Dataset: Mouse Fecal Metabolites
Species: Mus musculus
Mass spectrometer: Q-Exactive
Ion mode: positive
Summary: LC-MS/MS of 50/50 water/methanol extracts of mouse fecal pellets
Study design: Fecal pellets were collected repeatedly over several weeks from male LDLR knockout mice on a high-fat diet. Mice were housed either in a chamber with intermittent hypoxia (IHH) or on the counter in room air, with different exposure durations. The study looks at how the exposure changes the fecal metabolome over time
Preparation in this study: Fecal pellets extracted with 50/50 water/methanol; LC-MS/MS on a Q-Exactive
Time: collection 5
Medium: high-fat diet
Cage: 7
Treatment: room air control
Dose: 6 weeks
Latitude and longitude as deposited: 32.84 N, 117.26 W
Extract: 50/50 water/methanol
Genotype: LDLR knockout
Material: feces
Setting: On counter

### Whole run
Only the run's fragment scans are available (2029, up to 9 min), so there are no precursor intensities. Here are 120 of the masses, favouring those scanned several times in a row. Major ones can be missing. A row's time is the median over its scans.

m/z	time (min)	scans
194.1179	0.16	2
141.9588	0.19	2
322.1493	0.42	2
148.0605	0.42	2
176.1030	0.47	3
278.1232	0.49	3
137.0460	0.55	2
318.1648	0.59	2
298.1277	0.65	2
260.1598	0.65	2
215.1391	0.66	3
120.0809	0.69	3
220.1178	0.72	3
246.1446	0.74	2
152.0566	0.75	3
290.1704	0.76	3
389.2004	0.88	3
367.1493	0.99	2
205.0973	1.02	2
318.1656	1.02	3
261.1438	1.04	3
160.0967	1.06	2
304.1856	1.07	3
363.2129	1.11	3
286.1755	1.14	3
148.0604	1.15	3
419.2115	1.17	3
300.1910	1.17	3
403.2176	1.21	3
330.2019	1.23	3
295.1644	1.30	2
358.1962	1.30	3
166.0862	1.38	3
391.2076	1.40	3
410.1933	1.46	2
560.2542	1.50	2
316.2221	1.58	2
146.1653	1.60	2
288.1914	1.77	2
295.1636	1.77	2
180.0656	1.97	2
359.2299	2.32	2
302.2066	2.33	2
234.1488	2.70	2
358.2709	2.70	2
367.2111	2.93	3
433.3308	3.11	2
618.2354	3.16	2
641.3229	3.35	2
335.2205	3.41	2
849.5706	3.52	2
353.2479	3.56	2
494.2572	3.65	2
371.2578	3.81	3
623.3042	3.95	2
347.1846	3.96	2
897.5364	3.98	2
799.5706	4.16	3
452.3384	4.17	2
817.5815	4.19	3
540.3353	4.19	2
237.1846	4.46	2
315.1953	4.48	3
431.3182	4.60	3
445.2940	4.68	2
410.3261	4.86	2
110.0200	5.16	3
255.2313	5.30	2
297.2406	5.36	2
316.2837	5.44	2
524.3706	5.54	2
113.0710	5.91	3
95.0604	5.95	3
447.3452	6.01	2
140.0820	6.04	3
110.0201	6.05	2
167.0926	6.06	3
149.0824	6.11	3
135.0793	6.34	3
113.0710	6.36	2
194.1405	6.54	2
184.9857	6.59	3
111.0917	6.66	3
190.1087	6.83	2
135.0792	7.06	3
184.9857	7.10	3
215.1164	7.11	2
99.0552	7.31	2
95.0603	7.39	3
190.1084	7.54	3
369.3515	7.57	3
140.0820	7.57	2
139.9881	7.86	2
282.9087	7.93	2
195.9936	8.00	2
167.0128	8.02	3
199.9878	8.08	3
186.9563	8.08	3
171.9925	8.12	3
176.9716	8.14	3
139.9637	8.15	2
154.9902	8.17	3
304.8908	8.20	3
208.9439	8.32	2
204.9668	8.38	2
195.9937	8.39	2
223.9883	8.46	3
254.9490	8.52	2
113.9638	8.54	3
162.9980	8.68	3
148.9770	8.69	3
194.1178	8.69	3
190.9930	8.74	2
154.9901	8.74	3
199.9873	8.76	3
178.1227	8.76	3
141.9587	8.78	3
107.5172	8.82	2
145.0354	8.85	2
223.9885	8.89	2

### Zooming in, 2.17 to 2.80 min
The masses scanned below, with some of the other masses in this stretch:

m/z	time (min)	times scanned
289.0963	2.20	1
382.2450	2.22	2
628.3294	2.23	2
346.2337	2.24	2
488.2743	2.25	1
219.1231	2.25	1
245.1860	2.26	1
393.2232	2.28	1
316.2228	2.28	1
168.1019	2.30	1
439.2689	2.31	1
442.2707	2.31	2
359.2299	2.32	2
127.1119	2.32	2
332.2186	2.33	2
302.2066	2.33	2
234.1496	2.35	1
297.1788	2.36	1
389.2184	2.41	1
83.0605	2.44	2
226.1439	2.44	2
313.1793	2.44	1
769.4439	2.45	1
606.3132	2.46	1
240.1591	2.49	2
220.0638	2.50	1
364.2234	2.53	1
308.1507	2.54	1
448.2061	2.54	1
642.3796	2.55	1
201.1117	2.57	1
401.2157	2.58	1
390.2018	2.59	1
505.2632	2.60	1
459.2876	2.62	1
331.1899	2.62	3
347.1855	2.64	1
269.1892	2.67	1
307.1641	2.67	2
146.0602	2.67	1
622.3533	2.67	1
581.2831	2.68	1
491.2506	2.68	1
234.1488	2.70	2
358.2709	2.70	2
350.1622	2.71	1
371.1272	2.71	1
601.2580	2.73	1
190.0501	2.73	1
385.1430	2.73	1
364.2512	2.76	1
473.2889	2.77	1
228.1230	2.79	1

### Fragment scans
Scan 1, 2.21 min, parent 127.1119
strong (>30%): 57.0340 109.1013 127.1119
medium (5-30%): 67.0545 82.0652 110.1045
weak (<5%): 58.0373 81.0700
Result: Likely formula C8H14O ([M+H]+, ion C8H15O+). (p = 0.86). Class: Organooxygen compounds.
Peak assignments:
  57.0340 C3H5O+ (loss of C5H10)
  67.0545 C5H7+ (loss of C3H8O)
  81.0700 C6H9+ (loss of C2H6O)
  109.1013 C8H13+ (loss of H2O)
  127.1119 precursor
Possible structures for C8H14O [M+H]+ (probability):
  octenal, CCCCCC=CC=O (48%)
  oct-6-en-3-one, CC=CCCC(=O)CC (7%)
  5-methylhept-2-enal, CCC(C)CC=CC=O (3%)
  something else (42%)

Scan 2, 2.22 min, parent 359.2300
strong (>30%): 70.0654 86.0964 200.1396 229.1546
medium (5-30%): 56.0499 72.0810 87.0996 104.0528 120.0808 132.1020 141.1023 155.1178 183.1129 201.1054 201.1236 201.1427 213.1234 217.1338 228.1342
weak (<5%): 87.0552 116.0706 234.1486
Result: [M+H]+ of C16H30N4O5; a weak lead is Asn-Leu-Ile, CCC(C)C(NC(=O)C(CC(C)C)NC(=O)C(N)CC(N)=O)C(=O)O or something close to it. (p = 0.52). Class: Polypeptides.
Peak assignments:
  56.0499 C3H6N+
  70.0654 C4H8N+
  72.0810 C4H10N+
  86.0964 C5H12N+
  87.0552 C3H7N2O+
  116.0706 C5H10NO2+
  120.0808 C8H10N+
  132.1020 C6H14NO2+
  141.1023 C7H13N2O+
  155.1178 C8H15N2O+
  183.1129 C9H15N2O2+ (loss of C7H16N2O3)
  200.1396 C9H18N3O2+ (loss of C7H13NO3)
  201.1236 C9H17N2O3+ (loss of C7H14N2O2)
  213.1234 C10H17N2O3+ (loss of C6H14N2O2)
  217.1338 C13H17N2O+
  228.1342 C10H18N3O3+ (loss of C6H13NO2)
  229.1546 C11H21N2O3+ (loss of C5H10N2O2)
  234.1486 C14H20NO2+

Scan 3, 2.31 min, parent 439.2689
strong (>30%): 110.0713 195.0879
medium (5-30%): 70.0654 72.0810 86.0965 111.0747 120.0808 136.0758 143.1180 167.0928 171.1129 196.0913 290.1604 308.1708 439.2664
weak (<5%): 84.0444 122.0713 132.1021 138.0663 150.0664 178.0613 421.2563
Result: Likely formula C20H34N6O5 ([M+H]+, ion C20H35N6O5+). (p = 0.98). Class: Polypeptides.
Peak assignments:
  70.0654 C4H8N+
  72.0810 C4H10N+
  84.0444 C4H6NO+
  86.0965 C5H12N+
  110.0713 C5H8N3+
  120.0808 C8H10N+
  122.0713 C6H8N3+
  136.0758 C8H10NO+
  143.1180 C7H15N2O+
  150.0664 C7H8N3O+
  167.0928 C7H11N4O+
  171.1129 C8H15N2O2+
  195.0879 C8H11N4O2+
  290.1604 C14H20N5O2+ (loss of C6H15NO3)
  308.1708 C14H22N5O3+ (loss of C6H13NO2)
  421.2563 C20H33N6O4+ (loss of H2O)
  439.2664 precursor

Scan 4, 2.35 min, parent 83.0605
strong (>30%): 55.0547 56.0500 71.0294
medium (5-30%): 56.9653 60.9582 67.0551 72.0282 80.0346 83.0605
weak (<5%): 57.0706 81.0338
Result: The ion is C4H7N2+. This scan alone may not settle the call. Some main peaks are unassigned, so the spectrum may be mixed.

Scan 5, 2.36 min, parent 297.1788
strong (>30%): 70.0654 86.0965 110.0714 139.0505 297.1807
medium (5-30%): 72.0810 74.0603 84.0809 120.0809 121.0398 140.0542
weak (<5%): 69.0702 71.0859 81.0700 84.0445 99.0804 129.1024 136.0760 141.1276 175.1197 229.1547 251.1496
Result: The ion is C15H25N2O4+. (p = 0.98).
Peak assignments:
  70.0654 C4H8N+
  71.0859 C5H11+
  72.0810 C4H10N+
  74.0603 C3H8NO+
  81.0700 C6H9+
  84.0445 C4H6NO+
  84.0809 C5H10N+
  86.0965 C5H12N+
  120.0809 C8H10N+ (loss of C7H15NO4)
  121.0398 C6H5N2O+ (loss of C9H20O3)
  136.0760 C8H10NO+ (loss of C7H15NO3)
  139.0505 C6H7N2O2+ (loss of C9H18O2)
  141.1276 C9H17O+ (loss of C6H8N2O3)
  297.1807 precursor

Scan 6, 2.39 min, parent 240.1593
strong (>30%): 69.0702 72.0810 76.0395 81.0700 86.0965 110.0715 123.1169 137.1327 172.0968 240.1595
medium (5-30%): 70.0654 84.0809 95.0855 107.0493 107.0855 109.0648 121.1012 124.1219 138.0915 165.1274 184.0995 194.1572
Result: Likely formula C13H21NO3 ([M+H]+, ion C13H22NO3+). (p = 0.71). Class: Carboxylic acids and derivatives.
Peak assignments:
  69.0702 C5H9+ (loss of C8H13NO3)
  70.0654 C4H8N+ (loss of C9H14O3)
  72.0810 C4H10N+ (loss of C9H12O3)
  76.0395 C2H6NO2+ (loss of C11H16O)
  81.0700 C6H9+ (loss of C7H13NO3)
  84.0809 C5H10N+ (loss of C8H12O3)
  86.0965 C5H12N+ (loss of C8H10O3)
  95.0855 C7H11+ (loss of C6H11NO3)
  107.0493 C7H7O+ (loss of C6H15NO2)
  107.0855 C8H11+ (loss of C5H11NO3)
  109.0648 C7H9O+ (loss of C6H13NO2)
  121.1012 C9H13+ (loss of C4H9NO3)
  123.1169 C9H15+ (loss of C4H7NO3)
  137.1327 C10H17+ (loss of C3H5NO3)
  138.0915 C8H12NO+ (loss of C5H10O2)
  165.1274 C11H17O+ (loss of C2H5NO2)
  172.0968 C8H14NO3+ (loss of C5H8)
  240.1595 precursor
Possible structures for C13H21NO3 [M+H]+ (probability):
  CC(C)=CCCC(C)=CCC(=O)NCC(=O)O (in silico) (10%)
  C=C(C)C(CC=C(C)C)CC(=O)NCC(=O)O (in silico) (4%)
  something else (86%)

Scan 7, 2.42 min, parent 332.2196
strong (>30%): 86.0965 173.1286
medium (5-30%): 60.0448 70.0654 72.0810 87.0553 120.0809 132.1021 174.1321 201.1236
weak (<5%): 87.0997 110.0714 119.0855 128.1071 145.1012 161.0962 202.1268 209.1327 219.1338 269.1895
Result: [M+H]+ of C15H29N3O5; a weak lead is Ser-Ile-Leu, CCC(C)C(NC(=O)C(N)CO)C(=O)NC(CC(C)C)C(=O)O or something close to it. (p = 0.51). Class: Carboxylic acids and derivatives.
Peak assignments:
  60.0448 C2H6NO+
  70.0654 C4H8N+
  72.0810 C4H10N+
  86.0965 C5H12N+
  87.0553 C3H7N2O+
  120.0809 C8H10N+
  128.1071 C7H14NO+
  132.1021 C6H14NO2+
  173.1286 C8H17N2O2+ (loss of C7H13NO3)
  201.1236 C9H17N2O3+ (loss of C6H13NO2)

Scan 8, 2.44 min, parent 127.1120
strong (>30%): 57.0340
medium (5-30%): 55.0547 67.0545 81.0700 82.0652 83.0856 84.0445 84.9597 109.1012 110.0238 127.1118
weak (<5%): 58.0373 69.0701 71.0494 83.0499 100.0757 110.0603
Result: Likely formula C8H14O ([M+H]+, ion C8H15O+). (p = 0.83). Class: Organooxygen compounds.
Peak assignments:
  55.0547 C4H7+ (loss of C4H8O)
  57.0340 C3H5O+ (loss of C5H10)
  67.0545 C5H7+ (loss of C3H8O)
  69.0701 C5H9+ (loss of C3H6O)
  81.0700 C6H9+ (loss of C2H6O)
  83.0856 C6H11+ (loss of C2H4O)
  109.1012 C8H13+ (loss of H2O)
  127.1118 precursor
Possible structures for C8H14O [M+H]+ (probability):
  octenal, CCCCCC=CC=O (48%)
  oct-6-en-3-one, CC=CCCC(=O)CC (7%)
  5-methylhept-2-enal, CCC(C)CC=CC=O (3%)
  something else (42%)

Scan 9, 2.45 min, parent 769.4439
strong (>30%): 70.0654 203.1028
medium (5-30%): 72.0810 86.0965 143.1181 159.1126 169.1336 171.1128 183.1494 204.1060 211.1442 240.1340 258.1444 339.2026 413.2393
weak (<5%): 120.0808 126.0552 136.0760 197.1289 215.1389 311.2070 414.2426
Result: Likely formula C35H60N8O11 ([M+H]+, ion C35H61N8O11+). (p = 0.91). Class: Polypeptides.
Peak assignments:
  70.0654 C4H8N+
  72.0810 C4H10N+
  86.0965 C5H12N+
  120.0808 C8H10N+
  126.0552 C6H8NO2+
  136.0760 C8H10NO+
  143.1181 C7H15N2O+
  159.1126 C7H15N2O2+
  169.1336 C9H17N2O+
  171.1128 C8H15N2O2+
  183.1494 C10H19N2O+
  197.1289 C10H17N2O2+
  211.1442 C11H19N2O2+
  240.1340 C11H18N3O3+

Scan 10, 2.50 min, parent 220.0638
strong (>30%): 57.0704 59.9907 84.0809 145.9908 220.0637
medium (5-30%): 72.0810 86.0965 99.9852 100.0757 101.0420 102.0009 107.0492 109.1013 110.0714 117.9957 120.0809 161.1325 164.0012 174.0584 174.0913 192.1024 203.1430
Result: Ion formula probably C8H14NO4S+. (p = 0.54).
Peak assignments:
  57.0704 C4H9+ (loss of C4H5NO4S)
  59.9907 CH2NS+ (loss of C7H12O4)
  72.0810 C4H10N+ (loss of C4H4O4S)
  84.0809 C5H10N+ (loss of C3H4O4S)
  86.0965 C5H12N+ (loss of C3H2O4S)
  99.9852 C3H2NOS+ (loss of C5H12O3)
  100.0757 C5H10NO+ (loss of C3H4O3S)
  101.0420 C5H9S+ (loss of C3H5NO4)
  102.0009 C3H4NOS+ (loss of C5H10O3)
  107.0492 C7H7O+
  109.1013 C8H13+ (loss of HNO4S)
  117.9957 C3H4NO2S+ (loss of C5H10O2)
  120.0809 C8H10N+
  145.9908 C4H4NO3S+ (loss of C4H10O)
  164.0012 C4H6NO4S+ (loss of C4H8)
  174.0584 C7H12NO2S+ (loss of CH2O2)
  220.0637 precursor

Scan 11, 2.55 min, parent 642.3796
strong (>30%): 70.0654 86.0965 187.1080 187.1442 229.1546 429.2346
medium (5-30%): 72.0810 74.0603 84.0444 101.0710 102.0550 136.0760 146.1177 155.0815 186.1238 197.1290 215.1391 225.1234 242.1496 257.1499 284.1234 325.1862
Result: Fragments with one fitting formula: 102.0550 C4H8NO2+, 101.0710 C4H9N2O+, 86.0965 C5H12N+, 84.0444 C4H6NO+, 74.0603 C3H8NO+, 72.0810 C4H10N+, 70.0654 C4H8N+. No formula scored well. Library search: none.

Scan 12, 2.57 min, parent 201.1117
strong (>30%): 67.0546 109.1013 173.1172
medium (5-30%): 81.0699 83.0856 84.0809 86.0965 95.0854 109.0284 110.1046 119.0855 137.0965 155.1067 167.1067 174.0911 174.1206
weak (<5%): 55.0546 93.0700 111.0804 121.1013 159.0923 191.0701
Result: Losses from the precursor: CO to 173.1172, CH2O2 to 155.1067. Fragments with one fitting formula: 109.1013 C8H13+, 95.0854 C7H11+, 84.0809 C5H10N+, 83.0856 C6H11+, 81.0699 C6H9+, 67.0546 C5H7+. No formula scored well. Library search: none.

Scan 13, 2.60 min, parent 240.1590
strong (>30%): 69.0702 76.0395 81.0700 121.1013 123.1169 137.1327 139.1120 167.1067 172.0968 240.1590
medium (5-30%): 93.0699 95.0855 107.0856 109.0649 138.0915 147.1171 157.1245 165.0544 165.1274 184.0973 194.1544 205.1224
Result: Likely formula C13H21NO3 ([M+H]+, ion C13H22NO3+). (p = 0.91). Class: Carboxylic acids and derivatives.
Peak assignments:
  69.0702 C5H9+ (loss of C8H13NO3)
  76.0395 C2H6NO2+ (loss of C11H16O)
  81.0700 C6H9+ (loss of C7H13NO3)
  93.0699 C7H9+ (loss of C6H13NO3)
  95.0855 C7H11+ (loss of C6H11NO3)
  107.0856 C8H11+ (loss of C5H11NO3)
  109.0649 C7H9O+ (loss of C6H13NO2)
  121.1013 C9H13+ (loss of C4H9NO3)
  123.1169 C9H15+ (loss of C4H7NO3)
  137.1327 C10H17+ (loss of C3H5NO3)
  138.0915 C8H12NO+ (loss of C5H10O2)
  139.1120 C9H15O+ (loss of C4H7NO2)
  147.1171 C11H15+ (loss of C2H7NO3)
  165.1274 C11H17O+ (loss of C2H5NO2)
  167.1067 C10H15O2+ (loss of C3H7NO)
  172.0968 C8H14NO3+ (loss of C5H8)
  184.0973 C9H14NO3+ (loss of C4H8)
  194.1544 C12H20NO+ (loss of CH2O2)
  205.1224 C13H17O2+ (loss of H2O + NH3)
  240.1590 precursor
Possible structures for C13H21NO3 [M+H]+ (probability):
  CC(C)=CCCC(C)=CCC(=O)NCC(=O)O (in silico) (16%)
  something else (84%)

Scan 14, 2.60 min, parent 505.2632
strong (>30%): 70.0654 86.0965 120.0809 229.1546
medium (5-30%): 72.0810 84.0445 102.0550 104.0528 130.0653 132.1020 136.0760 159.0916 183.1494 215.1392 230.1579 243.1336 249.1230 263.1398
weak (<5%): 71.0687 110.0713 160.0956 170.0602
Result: Likely formula C25H36N4O7 ([M+H]+, ion C25H37N4O7+). (p = 0.95).
Peak assignments:
  70.0654 C4H8N+
  72.0810 C4H10N+
  84.0445 C4H6NO+
  86.0965 C5H12N+
  102.0550 C4H8NO2+
  110.0713 C5H8N3+
  120.0809 C8H10N+
  130.0653 C9H8N+
  132.1020 C6H14NO2+
  136.0760 C8H10NO+
  159.0916 C10H11N2+
  170.0602 C11H8NO+
  183.1494 C10H19N2O+
  215.1392 C10H19N2O3+
  229.1546 C11H21N2O3+
  243.1336 C11H19N2O4+
  249.1230 C13H17N2O3+
  263.1398 C14H19N2O3+

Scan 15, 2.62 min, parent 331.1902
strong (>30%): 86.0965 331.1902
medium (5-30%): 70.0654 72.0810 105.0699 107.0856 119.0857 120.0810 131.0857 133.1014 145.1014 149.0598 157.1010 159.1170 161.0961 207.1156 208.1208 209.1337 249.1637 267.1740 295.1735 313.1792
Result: Losses from the precursor: H2O to 313.1792, CH2O2 + H2O to 267.1740. Fragments with one fitting formula: 159.1170 C12H15+, 157.1010 C12H13+, 145.1014 C11H13+, 133.1014 C10H13+, 131.0857 C10H11+, 120.0810 C8H10N+, 119.0857 C9H11+, 107.0856 C8H11+, 105.0699 C8H9+, 86.0965 C5H12N+, 72.0810 C4H10N+, 70.0654 C4H8N+. No formula scored well. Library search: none.

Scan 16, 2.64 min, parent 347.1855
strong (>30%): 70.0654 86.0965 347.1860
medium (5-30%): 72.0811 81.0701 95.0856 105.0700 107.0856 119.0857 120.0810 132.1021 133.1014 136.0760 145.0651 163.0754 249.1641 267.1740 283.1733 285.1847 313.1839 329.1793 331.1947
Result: Fragments with one fitting formula: 133.1014 C10H13+, 120.0810 C8H10N+, 119.0857 C9H11+, 107.0856 C8H11+, 105.0700 C8H9+, 95.0856 C7H11+, 86.0965 C5H12N+, 81.0701 C6H9+, 72.0811 C4H10N+, 70.0654 C4H8N+. No formula scored well. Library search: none.

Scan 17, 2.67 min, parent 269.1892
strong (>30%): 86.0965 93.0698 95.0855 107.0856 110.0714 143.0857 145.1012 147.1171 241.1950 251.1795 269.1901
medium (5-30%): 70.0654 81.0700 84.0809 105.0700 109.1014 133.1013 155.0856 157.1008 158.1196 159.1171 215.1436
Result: Losses from the precursor: H2O to 251.1795, CO to 241.1950. Fragments with one fitting formula: 159.1171 C12H15+, 157.1008 C12H13+, 155.0856 C12H11+, 147.1171 C11H15+, 145.1012 C11H13+, 143.0857 C11H11+, 133.1013 C10H13+, 109.1014 C8H13+, 107.0856 C8H11+, 105.0700 C8H9+, 95.0855 C7H11+, 93.0698 C7H9+, 81.0700 C6H9+. No formula scored well. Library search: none.

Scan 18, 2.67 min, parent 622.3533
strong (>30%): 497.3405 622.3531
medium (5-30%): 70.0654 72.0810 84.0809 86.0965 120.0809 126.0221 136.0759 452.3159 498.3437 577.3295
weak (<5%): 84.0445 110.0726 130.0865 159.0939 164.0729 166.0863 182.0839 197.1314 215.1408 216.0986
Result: Losses from the precursor: CH3NO to 577.3295. Fragments with one fitting formula: 120.0809 C8H10N+, 86.0965 C5H12N+, 84.0809 C5H10N+, 84.0445 C4H6NO+, 72.0810 C4H10N+, 70.0654 C4H8N+. No formula scored well. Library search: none.

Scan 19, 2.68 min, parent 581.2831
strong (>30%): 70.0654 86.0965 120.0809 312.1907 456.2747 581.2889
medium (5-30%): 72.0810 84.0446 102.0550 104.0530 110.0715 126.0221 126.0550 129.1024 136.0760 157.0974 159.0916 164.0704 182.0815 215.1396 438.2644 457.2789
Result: Fragments with one fitting formula: 159.0916 C10H11N2+, 120.0809 C8H10N+, 102.0550 C4H8NO2+, 86.0965 C5H12N+, 84.0446 C4H6NO+, 72.0810 C4H10N+, 70.0654 C4H8N+. Candidate ion formulas, none certain: C32H41N2O8+, score 0.09. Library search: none.

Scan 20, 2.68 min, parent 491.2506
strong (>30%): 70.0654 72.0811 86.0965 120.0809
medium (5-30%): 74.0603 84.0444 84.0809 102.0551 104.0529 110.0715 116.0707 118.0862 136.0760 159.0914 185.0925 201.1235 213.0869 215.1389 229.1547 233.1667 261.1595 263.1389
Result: Likely formula C24H34N4O7 ([M+H]+, ion C24H35N4O7+). (p = 0.85).
Peak assignments:
  70.0654 C4H8N+
  72.0811 C4H10N+
  74.0603 C3H8NO+
  84.0444 C4H6NO+
  84.0809 C5H10N+
  86.0965 C5H12N+
  102.0551 C4H8NO2+
  110.0715 C5H8N3+
  116.0707 C5H10NO2+
  118.0862 C5H12NO2+
  120.0809 C8H10N+
  136.0760 C8H10NO+
  159.0914 C10H11N2+
  185.0925 C8H13N2O3+
  201.1235 C9H17N2O3+
  213.0869 C9H13N2O4+
  215.1389 C10H19N2O3+
  229.1547 C11H21N2O3+
  233.1667 C14H21N2O+
  261.1595 C15H21N2O2+
  263.1389 C14H19N2O3+
Possible structures for C24H34N4O7 [M+H]+ (probability):
  CCC(C)C(NC(=O)C(N)CC(=O)O)C(=O)N1CCCC1C(=O)NC(Cc1ccccc1)C(=O)O (7%)
  CC(C)CC(N)C(=O)NC(CC(=O)O)C(=O)N1CCCC1C(=O)NC(Cc1ccccc1)C(=O)O (in silico) (3%)
  something else (90%)

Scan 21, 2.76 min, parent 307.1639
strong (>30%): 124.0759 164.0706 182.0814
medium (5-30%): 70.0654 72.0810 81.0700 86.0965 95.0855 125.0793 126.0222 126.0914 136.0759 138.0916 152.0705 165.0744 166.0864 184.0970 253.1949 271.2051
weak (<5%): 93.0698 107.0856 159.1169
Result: Ion formula probably C16H23N2O4+. This scan alone may not settle the call. (p = 0.69).
Peak assignments:
  70.0654 C4H8N+
  72.0810 C4H10N+
  81.0700 C6H9+
  86.0965 C5H12N+
  93.0698 C7H9+
  95.0855 C7H11+
  107.0856 C8H11+
  124.0759 C7H10NO+ (loss of C9H13NO3)
  126.0914 C7H12NO+ (loss of C9H11NO3)
  136.0759 C8H10NO+ (loss of C8H13NO3)
  138.0916 C8H12NO+ (loss of C8H11NO3)
  152.0705 C8H10NO2+ (loss of C8H13NO2)
  159.1169 C12H15+ (loss of C4H8N2O4)
  164.0706 C9H10NO2+ (loss of C7H13NO2)
  166.0864 C9H12NO2+ (loss of C7H11NO2)
  182.0814 C9H12NO3+ (loss of C7H11NO)
  184.0970 C9H14NO3+ (loss of C7H9NO)

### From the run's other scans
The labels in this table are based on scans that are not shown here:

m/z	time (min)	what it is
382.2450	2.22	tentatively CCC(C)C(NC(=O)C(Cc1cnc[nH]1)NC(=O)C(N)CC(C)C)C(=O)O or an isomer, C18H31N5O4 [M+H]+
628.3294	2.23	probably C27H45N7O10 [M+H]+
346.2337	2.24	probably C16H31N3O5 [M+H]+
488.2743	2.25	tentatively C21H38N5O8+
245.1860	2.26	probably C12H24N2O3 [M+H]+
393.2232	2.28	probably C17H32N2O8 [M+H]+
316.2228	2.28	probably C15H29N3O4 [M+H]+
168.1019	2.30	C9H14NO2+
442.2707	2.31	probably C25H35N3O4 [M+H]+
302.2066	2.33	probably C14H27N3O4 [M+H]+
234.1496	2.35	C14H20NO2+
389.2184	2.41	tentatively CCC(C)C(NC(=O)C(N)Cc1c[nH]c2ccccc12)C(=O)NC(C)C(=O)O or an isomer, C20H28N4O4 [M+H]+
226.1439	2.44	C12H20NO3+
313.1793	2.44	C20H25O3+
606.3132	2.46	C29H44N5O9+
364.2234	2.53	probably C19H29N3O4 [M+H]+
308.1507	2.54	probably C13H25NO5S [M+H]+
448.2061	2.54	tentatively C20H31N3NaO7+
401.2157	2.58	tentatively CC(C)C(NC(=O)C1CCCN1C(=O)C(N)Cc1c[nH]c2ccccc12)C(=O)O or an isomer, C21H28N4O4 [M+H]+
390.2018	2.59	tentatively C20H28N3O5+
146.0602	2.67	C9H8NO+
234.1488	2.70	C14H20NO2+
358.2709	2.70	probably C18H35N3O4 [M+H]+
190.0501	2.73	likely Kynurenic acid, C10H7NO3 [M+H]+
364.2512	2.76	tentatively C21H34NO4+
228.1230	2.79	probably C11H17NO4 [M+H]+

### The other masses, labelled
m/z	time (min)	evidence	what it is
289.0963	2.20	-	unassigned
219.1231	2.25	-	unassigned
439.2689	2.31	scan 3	probably C20H34N6O5 [M+H]+
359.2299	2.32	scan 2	tentatively Asn-Leu-Ile or an isomer, C16H30N4O5 [M+H]+
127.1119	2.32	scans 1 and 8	probably C8H14O [M+H]+
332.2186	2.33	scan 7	tentatively Ser-Ile-Leu or an isomer, C15H29N3O5 [M+H]+
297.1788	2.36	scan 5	C15H25N2O4+
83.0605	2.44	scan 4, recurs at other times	probably C4H7N2+ (the spectrum may be mixed) (perhaps background, or a peak's tail)
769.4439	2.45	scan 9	probably C35H60N8O11 [M+H]+
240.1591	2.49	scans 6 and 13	probably C13H21NO3 [M+H]+
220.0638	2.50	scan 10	tentatively C8H14NO4S+
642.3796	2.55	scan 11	unassigned
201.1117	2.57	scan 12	unassigned
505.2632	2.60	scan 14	probably C25H36N4O7 [M+H]+
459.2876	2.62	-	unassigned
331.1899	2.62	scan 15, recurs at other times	unassigned (perhaps background, or a peak's tail)
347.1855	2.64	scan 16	unassigned
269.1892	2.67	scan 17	unassigned
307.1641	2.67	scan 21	tentatively C16H23N2O4+
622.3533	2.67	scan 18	unassigned
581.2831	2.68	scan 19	unassigned
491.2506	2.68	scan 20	probably C24H34N4O7 [M+H]+
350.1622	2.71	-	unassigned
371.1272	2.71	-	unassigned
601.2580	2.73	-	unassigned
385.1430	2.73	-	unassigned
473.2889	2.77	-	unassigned